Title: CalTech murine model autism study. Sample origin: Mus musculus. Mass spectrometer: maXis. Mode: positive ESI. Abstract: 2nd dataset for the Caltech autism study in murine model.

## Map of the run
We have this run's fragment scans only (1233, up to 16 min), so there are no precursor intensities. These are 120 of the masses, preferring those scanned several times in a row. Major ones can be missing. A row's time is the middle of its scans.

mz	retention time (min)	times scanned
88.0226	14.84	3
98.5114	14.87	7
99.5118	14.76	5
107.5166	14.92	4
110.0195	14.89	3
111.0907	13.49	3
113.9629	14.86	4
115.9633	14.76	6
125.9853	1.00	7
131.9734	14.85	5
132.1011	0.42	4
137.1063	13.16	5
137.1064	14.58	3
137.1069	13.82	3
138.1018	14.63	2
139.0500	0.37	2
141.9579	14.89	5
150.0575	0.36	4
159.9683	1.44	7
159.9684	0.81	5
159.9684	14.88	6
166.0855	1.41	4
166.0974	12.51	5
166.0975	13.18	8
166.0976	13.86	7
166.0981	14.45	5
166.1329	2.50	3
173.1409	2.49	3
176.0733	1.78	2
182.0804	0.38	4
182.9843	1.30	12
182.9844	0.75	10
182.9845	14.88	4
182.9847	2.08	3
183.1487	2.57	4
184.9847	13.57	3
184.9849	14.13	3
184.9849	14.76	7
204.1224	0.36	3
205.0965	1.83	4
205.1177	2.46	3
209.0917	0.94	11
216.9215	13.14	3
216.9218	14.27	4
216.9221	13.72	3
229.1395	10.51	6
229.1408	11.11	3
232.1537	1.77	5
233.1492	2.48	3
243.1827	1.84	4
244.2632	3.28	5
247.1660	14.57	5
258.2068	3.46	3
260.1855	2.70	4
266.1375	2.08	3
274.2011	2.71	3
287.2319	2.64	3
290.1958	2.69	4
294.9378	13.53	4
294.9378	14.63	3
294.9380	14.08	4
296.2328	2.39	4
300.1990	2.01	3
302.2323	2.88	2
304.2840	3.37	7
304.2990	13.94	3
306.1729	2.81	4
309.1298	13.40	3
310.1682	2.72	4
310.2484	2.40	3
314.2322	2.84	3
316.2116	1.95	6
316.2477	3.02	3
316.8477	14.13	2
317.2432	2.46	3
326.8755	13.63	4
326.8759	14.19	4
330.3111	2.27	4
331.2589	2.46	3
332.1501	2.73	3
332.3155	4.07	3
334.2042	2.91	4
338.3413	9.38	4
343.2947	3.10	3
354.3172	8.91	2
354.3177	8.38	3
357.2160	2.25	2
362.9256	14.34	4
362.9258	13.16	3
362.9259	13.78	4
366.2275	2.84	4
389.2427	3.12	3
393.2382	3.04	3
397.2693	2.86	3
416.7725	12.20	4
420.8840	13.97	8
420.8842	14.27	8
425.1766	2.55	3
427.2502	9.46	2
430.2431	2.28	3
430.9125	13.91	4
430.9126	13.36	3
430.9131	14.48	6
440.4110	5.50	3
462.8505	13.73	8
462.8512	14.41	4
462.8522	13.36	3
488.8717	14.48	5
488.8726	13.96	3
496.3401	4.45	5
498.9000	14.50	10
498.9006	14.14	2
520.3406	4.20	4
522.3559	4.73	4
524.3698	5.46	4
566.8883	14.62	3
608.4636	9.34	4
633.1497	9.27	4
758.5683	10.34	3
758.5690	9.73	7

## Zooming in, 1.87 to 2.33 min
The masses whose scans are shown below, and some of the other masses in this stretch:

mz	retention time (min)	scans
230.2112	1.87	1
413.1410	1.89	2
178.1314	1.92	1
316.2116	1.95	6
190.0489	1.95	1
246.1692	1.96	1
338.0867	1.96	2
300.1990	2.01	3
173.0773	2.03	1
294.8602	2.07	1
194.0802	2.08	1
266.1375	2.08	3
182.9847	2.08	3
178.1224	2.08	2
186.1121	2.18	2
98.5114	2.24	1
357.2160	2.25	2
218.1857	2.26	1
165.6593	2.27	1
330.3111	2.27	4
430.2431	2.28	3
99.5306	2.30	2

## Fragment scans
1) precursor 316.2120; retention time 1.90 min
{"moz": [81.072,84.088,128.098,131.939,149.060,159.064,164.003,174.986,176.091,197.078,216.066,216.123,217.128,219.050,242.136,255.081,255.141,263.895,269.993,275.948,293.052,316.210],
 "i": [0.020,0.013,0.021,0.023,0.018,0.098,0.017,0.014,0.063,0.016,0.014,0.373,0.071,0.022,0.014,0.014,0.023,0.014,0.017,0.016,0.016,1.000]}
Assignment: Best ion formula, uncertain: C16H30NO5+. A better scan would help confirm this.
Structure candidates for C16H29NO5 [M+H]+, most likely first: COC(=O)CCC(=O)OCCN1C(C)(C)CC(O)CC1(C)C 0.26; C=C(CC(=O)OC)OOCCN1C(C)(C)CC(O)CC1(C)C 0.11; none of these 0.63
Peak assignments: 316.210 C16H30NO5+ (precursor); 216.123 C10H18NO4+ (loss of C6H12O); 176.091 C7H14NO4+ (loss of C9H16O); 159.064 C7H11O4+ (loss of C9H19NO); 149.060 C9H9O2+

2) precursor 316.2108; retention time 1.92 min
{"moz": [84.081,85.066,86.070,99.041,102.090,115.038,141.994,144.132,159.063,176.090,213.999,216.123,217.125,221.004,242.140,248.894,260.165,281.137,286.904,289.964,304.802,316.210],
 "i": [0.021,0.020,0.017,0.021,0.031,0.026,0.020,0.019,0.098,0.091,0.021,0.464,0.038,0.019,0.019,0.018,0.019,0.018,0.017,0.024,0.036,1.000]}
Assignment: Best ion formula, uncertain: C16H30NO5+. A better scan would help confirm this.
Structure candidates for C16H29NO5 [M+H]+, most likely first: COC(=O)CCC(=O)OCCN1C(C)(C)CC(O)CC1(C)C 0.26; C=C(CC(=O)OC)OOCCN1C(C)(C)CC(O)CC1(C)C 0.11; none of these 0.63
Peak assignments: 316.210 C16H30NO5+ (precursor); 216.123 C10H18NO4+ (loss of C6H12O); 176.090 C7H14NO4+ (loss of C9H16O); 115.038 C5H7O3+; 85.066 C5H9O+; 84.081 C5H10N+

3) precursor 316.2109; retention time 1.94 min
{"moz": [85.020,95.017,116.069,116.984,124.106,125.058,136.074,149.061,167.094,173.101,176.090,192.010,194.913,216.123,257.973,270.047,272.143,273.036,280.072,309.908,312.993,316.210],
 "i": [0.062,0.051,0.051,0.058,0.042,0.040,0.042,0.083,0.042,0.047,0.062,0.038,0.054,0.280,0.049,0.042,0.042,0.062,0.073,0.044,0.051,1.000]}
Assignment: Best ion formula, uncertain: C16H30NO5+. A better scan would help confirm this.

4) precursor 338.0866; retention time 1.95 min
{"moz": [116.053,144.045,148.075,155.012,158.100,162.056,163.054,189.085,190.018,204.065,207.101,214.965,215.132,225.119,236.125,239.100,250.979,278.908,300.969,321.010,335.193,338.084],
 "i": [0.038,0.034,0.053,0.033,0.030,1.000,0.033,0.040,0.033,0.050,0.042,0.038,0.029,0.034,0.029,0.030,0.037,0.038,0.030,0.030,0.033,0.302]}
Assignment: Ion C15H16NO8+, likely [M+H]+ of C15H15NO8; structure open.
Peak assignments: 338.084 C15H16NO8+ (precursor); 207.101 C12H15O3+ (loss of C3HNO5); 204.065 C11H10NO3+ (loss of C4H6O5); 162.056 C9H8NO2+ (loss of C6H8O6); 148.075 C9H10NO+ (loss of C6H6O7)

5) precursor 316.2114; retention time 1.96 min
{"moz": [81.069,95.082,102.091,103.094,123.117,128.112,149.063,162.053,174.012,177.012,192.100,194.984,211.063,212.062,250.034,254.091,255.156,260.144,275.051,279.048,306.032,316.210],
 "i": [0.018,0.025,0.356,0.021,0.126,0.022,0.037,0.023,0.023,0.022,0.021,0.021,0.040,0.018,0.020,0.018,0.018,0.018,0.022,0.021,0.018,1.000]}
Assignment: Best ion formula, uncertain: C16H30NO5+. A better scan would help confirm this.
Structure candidates for C16H29NO5 [M+H]+, most likely first: COC(=O)CCC(=O)OCCN1C(C)(C)CC(O)CC1(C)C 0.15; C=C(CC(=O)OC)OOCCN1C(C)(C)CC(O)CC1(C)C 0.10; none of these 0.75
Peak assignments: 316.210 C16H30NO5+ (precursor); 123.117 C9H15+ (loss of C7H15NO5); 102.091 C5H12NO+; 81.069 C6H9+

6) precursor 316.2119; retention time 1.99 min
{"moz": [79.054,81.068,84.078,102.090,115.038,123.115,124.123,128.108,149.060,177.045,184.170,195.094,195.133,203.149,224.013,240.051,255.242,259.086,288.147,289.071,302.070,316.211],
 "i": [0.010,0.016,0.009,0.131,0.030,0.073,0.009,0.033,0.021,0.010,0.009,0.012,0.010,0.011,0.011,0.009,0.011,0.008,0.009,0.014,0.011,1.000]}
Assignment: Best ion formula, uncertain: C16H30NO5+. A better scan would help confirm this.

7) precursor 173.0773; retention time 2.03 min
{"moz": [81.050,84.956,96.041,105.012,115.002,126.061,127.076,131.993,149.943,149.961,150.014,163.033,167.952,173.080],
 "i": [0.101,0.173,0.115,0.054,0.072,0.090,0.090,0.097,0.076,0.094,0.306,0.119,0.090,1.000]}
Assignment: No annotation.

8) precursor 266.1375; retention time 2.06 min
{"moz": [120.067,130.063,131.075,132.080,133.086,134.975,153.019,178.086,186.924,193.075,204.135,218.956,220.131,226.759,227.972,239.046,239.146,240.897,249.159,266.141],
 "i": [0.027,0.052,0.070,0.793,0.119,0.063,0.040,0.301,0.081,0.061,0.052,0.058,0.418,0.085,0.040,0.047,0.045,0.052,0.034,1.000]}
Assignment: Candidate ion formulas, none certain: C14H20NO4+ 0.86. If right, neutral C14H19NO4, [M+H]+. Assuming C14H20NO4+: assigned product ions: 220.131 C13H18NO2+, 178.086 C10H12NO2+, 153.019 C7H5O4+, 132.080 C9H10N+. Neutral losses: CH2O2 to 220.131.

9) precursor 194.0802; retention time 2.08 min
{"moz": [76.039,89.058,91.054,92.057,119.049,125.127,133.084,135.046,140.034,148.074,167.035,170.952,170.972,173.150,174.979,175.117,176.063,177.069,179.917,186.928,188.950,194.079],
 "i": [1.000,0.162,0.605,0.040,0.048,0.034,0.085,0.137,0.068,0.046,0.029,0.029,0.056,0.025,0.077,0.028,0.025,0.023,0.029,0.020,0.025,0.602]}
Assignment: Candidate ion formulas, none certain: C10H12NO3+ 0.72. If right, neutral C10H11NO3, [M+H]+. Assuming C10H12NO3+: assigned ions: 140.034 C6H6NO3+, 119.049 C8H7O+, 91.054 C7H7+, 76.039 C2H6NO2+.

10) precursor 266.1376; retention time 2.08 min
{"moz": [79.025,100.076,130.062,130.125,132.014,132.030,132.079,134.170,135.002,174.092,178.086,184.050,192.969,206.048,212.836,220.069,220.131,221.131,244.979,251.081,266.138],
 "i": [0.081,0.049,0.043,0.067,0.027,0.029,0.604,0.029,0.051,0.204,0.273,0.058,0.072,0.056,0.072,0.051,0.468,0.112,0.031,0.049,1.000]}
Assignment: Best ion formula, uncertain: C14H20NO4+.
Peak assignments: 266.138 C14H20NO4+ (precursor); 220.131 C13H18NO2+ (loss of CH2O2); 178.086 C10H12NO2+ (loss of C4H8O2); 174.092 C11H12NO+ (loss of C3H8O3); 132.030 C4H6NO4+ (loss of C10H14); 100.076 C5H10NO+ (loss of C9H10O3)

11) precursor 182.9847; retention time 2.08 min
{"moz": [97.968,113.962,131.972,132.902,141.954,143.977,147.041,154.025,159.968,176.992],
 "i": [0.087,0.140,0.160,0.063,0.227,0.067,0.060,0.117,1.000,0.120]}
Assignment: Likely inorganic or metal-containing ion.

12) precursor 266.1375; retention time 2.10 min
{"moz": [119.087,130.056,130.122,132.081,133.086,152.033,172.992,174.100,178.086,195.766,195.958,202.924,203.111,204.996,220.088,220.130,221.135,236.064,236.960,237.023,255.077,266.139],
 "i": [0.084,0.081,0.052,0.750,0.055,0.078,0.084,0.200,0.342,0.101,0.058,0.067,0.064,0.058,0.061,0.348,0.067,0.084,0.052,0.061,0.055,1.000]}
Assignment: Best ion formula, uncertain: C14H20NO4+.
Peak assignments: 266.139 C14H20NO4+ (precursor); 178.086 C10H12NO2+ (loss of C4H8O2); 152.033 C7H6NO3+ (loss of C7H14O); 132.081 C9H10N+ (loss of C5H10O4); 130.122 C7H16NO+ (loss of C7H4O3)

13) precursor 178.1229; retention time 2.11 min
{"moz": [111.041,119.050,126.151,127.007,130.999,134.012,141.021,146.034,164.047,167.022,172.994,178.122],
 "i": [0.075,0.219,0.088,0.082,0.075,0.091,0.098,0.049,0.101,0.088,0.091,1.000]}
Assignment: Best ion formula, uncertain: C11H16NO+.

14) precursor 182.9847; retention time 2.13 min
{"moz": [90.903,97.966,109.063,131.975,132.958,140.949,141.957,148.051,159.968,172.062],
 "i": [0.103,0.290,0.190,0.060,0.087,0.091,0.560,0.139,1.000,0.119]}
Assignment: Likely iron adduct ion: FeC5H7N2O2+.

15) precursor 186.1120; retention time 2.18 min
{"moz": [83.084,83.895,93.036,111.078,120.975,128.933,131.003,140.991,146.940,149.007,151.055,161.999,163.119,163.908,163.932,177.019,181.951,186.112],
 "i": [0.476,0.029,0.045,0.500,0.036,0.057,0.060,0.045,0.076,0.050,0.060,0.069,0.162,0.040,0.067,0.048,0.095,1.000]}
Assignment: Best ion formula, uncertain: C9H16NO3+.

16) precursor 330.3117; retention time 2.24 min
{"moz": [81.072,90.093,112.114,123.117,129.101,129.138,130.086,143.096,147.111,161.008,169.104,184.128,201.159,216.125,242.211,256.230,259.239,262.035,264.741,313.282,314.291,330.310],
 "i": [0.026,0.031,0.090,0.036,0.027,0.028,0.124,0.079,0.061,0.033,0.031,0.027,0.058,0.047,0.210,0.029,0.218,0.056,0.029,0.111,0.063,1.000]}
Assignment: Best ion formula, uncertain: C18H40N3O2+.
Peak assignments: 330.310 C18H40N3O2+ (precursor); 313.282 C18H37N2O2+ (loss of NH3); 259.239 C14H31N2O2+ (loss of C4H9N); 242.211 C14H28NO2+ (loss of C4H12N2); 201.159 C10H21N2O2+ (loss of C8H19N); 130.086 C6H12NO2+; 129.138 C7H17N2+; 129.101 C6H13N2O+; 123.117 C9H15+

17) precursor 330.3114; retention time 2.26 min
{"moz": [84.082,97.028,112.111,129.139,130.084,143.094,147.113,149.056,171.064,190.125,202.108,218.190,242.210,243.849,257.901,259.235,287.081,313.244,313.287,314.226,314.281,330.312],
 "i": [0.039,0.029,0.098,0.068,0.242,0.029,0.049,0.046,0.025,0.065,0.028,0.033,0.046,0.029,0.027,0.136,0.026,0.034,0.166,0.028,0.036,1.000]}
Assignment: Fragments with one fitting formula: 129.139 C7H17N2+, 112.111 C7H14N+.

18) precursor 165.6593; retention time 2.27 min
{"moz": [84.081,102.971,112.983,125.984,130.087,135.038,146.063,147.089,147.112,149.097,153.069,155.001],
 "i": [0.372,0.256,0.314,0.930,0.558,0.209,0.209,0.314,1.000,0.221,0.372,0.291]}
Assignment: Unknown.

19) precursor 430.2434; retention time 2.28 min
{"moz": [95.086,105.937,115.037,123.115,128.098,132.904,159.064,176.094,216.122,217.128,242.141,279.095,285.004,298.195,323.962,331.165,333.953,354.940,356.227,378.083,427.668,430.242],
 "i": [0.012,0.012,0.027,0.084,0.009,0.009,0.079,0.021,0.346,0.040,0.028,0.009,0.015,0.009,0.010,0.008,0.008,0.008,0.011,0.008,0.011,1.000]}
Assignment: Likely COC(=O)CCC(=O)OCCN1C(C)(C)CC(OC(=O)CCC(=O)OC)CC1(C)C (C21H35NO8, [M+H]+).
Structure candidates for C21H35NO8 [M+H]+, most likely first: COC(=O)CCC(=O)OCCN1C(C)(C)CC(OC(=O)CCC(=O)OC)CC1(C)C 0.76; none of these 0.24
Peak assignments: 430.242 C21H36NO8+ (precursor); 216.122 C10H18NO4+; 159.064 C7H11O4+; 123.115 C9H15+; 115.037 C5H7O3+

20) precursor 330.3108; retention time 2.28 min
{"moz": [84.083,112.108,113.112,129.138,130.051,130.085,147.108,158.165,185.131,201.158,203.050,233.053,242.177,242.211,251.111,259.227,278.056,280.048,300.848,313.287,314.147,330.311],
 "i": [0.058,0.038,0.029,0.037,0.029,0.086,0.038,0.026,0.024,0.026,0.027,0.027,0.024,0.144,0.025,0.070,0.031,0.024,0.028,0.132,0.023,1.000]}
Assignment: Best ion formula, uncertain: C18H40N3O2+.

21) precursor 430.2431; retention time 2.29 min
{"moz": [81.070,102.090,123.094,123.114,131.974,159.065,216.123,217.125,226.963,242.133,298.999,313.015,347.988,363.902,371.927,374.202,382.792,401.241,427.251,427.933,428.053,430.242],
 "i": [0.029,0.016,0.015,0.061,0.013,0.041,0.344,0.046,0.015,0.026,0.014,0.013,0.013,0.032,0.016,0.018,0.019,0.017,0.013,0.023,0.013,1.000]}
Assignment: Likely COC(=O)CCC(=O)OCCN1C(C)(C)CC(OC(=O)CCC(=O)OC)CC1(C)C (C21H35NO8, [M+H]+). A better scan would help confirm this.
Structure candidates for C21H35NO8 [M+H]+, most likely first: COC(=O)CCC(=O)OCCN1C(C)(C)CC(OC(=O)CCC(=O)OC)CC1(C)C 0.73; none of these 0.27
Peak assignments: 430.242 C21H36NO8+ (precursor); 216.123 C10H18NO4+; 159.065 C7H11O4+; 102.090 C5H12NO+; 81.070 C6H9+

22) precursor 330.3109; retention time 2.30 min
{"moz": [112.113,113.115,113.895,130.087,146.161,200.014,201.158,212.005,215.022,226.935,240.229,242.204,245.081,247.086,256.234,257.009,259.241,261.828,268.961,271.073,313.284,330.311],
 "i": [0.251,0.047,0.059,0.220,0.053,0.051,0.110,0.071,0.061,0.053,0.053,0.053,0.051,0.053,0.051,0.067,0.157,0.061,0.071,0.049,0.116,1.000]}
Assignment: Neutral losses: NH3 to 313.284.

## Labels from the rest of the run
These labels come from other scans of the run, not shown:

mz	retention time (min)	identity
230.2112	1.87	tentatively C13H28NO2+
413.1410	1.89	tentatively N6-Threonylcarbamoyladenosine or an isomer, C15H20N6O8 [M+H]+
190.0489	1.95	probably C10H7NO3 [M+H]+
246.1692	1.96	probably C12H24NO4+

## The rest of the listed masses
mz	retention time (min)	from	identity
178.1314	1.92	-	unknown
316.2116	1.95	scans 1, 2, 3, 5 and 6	tentatively C16H30NO5+
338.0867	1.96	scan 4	probably C15H15NO8 [M+H]+
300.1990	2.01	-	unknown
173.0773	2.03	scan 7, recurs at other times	unknown (perhaps background, or a peak's tail)
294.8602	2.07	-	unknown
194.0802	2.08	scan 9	unknown
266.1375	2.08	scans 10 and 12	tentatively C14H20NO4+
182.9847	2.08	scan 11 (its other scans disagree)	probably an inorganic or metal-containing ion
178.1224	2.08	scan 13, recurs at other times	tentatively C11H16NO+ (perhaps background, or a peak's tail)
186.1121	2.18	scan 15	tentatively C9H16NO3+
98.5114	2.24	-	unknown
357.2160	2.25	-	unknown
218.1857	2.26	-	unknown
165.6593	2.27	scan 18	unknown
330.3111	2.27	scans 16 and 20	tentatively C18H40N3O2+
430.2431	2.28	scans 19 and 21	likely COC(=O)CCC(=O)OCCN1C(C)(C)CC(OC(=O)CCC(=O)OC)CC1(C)C, C21H35NO8 [M+H]+, usually a lab contaminant
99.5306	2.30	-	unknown